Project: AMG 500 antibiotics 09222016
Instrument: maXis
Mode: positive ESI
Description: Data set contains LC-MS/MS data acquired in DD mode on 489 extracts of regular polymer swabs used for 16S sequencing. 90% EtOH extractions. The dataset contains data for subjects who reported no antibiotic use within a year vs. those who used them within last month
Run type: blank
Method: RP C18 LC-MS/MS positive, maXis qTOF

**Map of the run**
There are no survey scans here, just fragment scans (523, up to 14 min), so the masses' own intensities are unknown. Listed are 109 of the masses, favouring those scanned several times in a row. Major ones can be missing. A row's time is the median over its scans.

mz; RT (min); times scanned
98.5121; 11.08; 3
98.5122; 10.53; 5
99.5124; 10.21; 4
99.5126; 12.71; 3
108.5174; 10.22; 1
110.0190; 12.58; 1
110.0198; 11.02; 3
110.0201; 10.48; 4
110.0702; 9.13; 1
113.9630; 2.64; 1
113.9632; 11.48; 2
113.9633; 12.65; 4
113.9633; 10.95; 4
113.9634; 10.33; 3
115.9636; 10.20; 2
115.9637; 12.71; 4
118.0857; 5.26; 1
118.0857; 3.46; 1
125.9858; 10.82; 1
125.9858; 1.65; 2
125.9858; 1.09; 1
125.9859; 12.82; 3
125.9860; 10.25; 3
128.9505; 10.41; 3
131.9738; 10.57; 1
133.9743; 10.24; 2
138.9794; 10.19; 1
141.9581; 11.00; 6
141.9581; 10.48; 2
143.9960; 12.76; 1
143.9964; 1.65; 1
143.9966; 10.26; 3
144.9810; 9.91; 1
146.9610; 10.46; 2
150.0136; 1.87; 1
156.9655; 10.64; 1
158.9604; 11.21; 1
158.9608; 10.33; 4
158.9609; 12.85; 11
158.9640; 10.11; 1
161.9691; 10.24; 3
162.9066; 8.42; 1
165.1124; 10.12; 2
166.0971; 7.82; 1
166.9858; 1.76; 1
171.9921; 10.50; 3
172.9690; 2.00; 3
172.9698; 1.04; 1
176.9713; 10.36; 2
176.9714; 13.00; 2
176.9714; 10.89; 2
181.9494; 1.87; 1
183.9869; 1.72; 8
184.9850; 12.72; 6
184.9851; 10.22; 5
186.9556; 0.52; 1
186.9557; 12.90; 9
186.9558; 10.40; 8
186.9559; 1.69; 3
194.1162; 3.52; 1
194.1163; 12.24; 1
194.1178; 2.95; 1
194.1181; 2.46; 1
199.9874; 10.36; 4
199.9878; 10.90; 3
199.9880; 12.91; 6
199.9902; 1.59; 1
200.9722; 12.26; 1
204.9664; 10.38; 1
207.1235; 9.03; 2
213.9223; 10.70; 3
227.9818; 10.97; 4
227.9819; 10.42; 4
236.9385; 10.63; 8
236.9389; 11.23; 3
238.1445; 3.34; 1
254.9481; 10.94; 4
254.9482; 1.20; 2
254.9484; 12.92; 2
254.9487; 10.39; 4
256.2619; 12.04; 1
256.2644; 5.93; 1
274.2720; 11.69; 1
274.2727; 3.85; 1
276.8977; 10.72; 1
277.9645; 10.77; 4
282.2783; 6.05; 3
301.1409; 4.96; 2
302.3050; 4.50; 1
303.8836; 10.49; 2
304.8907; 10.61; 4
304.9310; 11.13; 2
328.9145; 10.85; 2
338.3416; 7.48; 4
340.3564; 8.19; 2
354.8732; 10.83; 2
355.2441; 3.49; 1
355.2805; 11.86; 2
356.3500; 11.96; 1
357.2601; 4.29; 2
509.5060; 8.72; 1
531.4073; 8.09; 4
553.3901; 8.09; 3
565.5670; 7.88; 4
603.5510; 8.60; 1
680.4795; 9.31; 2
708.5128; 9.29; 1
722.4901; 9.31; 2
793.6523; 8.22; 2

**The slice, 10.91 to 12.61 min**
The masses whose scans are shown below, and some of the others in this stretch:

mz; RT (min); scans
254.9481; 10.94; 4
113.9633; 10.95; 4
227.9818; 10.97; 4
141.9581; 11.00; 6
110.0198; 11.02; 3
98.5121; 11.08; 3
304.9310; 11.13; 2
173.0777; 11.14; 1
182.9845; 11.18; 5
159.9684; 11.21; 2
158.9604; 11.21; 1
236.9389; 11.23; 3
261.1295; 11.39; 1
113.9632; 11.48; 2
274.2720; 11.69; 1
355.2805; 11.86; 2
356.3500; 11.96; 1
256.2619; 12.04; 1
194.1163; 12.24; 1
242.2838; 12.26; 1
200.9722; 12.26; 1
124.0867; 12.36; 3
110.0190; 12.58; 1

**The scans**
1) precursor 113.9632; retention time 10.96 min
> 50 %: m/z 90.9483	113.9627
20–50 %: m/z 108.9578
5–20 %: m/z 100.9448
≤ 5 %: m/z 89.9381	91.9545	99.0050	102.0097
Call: Reads as inorganic or metal-containing ion.

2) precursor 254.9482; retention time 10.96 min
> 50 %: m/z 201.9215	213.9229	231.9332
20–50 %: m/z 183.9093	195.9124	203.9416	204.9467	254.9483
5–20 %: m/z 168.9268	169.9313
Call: Best ion formula, uncertain: C7H6Cl3N2O2+. A better scan would help confirm this.

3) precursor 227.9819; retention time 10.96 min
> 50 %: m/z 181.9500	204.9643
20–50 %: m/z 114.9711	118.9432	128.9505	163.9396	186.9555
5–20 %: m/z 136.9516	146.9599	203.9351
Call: Reads as inorganic or metal-containing ion.

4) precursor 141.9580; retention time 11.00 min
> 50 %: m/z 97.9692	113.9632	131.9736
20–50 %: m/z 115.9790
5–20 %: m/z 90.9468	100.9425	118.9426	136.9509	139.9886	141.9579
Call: Reads as inorganic or metal-containing ion.

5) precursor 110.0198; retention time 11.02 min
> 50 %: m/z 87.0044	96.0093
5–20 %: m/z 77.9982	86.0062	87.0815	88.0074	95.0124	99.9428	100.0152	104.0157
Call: Reads as inorganic or metal-containing ion. A better scan would help confirm this.

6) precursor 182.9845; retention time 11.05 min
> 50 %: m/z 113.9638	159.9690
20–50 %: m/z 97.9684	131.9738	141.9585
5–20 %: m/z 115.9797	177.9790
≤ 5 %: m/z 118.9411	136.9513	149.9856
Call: Reads as inorganic or metal-containing ion.

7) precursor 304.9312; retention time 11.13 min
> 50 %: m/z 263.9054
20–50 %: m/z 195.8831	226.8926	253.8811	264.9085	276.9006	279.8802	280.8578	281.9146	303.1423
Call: Mass differences fit C2H4 to 276.9006.

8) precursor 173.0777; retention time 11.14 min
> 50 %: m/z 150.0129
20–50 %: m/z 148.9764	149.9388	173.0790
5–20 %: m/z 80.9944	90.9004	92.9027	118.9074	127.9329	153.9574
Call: Best ion formula, uncertain: C6H14NaO4+. A better scan would help confirm this. Some main peaks are unassigned, so the spectrum may be mixed.

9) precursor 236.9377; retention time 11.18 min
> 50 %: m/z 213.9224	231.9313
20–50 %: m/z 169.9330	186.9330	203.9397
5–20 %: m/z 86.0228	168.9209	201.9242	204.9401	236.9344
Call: Reads as inorganic or metal-containing ion.

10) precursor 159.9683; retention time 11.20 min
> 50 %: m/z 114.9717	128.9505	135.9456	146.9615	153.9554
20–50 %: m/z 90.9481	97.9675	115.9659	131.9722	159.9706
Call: Reads as inorganic or metal-containing ion.

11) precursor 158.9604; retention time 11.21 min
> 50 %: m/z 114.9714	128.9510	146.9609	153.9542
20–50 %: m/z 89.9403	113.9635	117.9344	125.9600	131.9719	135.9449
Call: Reads as inorganic or metal-containing ion.

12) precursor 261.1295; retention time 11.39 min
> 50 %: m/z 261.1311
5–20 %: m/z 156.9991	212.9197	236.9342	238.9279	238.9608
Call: Best ion formula, uncertain: C10H22NaO6+. This ion alone may not settle the call.

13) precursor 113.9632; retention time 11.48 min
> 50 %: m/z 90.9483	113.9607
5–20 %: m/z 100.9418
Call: Reads as iron adduct ion (FeC2H4NO+). A better scan would help confirm this.

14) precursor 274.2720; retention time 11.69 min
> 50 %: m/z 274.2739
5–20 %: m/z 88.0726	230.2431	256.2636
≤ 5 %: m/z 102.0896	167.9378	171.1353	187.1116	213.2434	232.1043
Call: Composition C16H36NO2+; not identified further. A better scan would help confirm this.

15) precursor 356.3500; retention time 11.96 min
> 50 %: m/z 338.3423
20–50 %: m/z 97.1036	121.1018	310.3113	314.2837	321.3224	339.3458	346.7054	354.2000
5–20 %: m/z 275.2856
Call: Composition C22H46NO2+; not identified further. A better scan would help confirm this.

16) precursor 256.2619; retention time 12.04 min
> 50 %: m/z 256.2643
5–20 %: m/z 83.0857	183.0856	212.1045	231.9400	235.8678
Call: Best ion formula, uncertain: C16H34NO+. A better scan would help confirm this.

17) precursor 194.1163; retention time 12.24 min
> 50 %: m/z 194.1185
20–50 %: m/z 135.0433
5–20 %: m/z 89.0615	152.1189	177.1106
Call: Best ion formula, uncertain: C11H16NO2+. A better scan would help confirm this.
Peaks:
- 135.0433: C8H7O2+ (loss of C3H9N)
- 194.1185: C11H16NO2+ (precursor)

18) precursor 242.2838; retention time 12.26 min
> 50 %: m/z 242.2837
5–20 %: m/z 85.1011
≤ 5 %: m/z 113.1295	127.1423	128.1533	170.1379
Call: Composition C16H36N+; not identified further. Likely class: Organonitrogen compounds.
Peaks:
- 85.1011: C6H13+
- 242.2837: C16H36N+ (precursor)

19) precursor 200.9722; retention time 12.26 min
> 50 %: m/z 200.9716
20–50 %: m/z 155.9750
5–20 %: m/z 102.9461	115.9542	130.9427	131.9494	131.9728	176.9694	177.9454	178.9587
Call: Reads as inorganic or metal-containing ion. A better scan would help confirm this.

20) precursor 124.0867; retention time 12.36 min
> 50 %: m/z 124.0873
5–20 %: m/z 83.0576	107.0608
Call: Composition C6H10N3+; not identified further.
Peaks:
- 107.0608: C6H7N2+ (loss of NH3)
- 124.0873: C6H10N3+ (precursor)

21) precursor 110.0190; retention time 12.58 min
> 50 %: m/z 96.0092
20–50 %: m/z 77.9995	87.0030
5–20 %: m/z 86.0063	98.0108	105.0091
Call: Reads as inorganic or metal-containing ion. A better scan would help confirm this.

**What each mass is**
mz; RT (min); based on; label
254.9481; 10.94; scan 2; tentatively C7H6Cl3N2O2+
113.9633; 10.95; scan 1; probably an inorganic or metal-containing ion
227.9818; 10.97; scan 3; probably an inorganic or metal-containing ion
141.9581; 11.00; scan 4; probably an inorganic or metal-containing ion
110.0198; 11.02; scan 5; probably an inorganic or metal-containing ion
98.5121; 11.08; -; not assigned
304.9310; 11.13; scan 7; not assigned
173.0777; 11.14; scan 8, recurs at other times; tentatively C6H14NaO4+ (the spectrum may be mixed) (perhaps background, or a peak's tail)
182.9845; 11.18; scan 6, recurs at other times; probably an inorganic or metal-containing ion (perhaps background, or a peak's tail)
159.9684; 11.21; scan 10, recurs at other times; probably an inorganic or metal-containing ion (perhaps background, or a peak's tail)
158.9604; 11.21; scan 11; probably an inorganic or metal-containing ion
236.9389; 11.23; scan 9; probably an inorganic or metal-containing ion
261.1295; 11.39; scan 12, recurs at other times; tentatively C10H22NaO6+ (perhaps background, or a peak's tail)
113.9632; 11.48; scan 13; probably an iron adduct ion
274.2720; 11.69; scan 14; probably C16H36NO2+
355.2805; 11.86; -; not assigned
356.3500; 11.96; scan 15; probably C22H46NO2+
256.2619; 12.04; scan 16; tentatively C16H34NO+
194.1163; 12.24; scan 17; tentatively C11H16NO2+
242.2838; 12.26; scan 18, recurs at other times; C16H36N+ (perhaps background, or a peak's tail)
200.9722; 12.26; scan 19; probably an inorganic or metal-containing ion
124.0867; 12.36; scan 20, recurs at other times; C6H10N3+ (perhaps background, or a peak's tail)
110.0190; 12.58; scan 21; probably an inorganic or metal-containing ion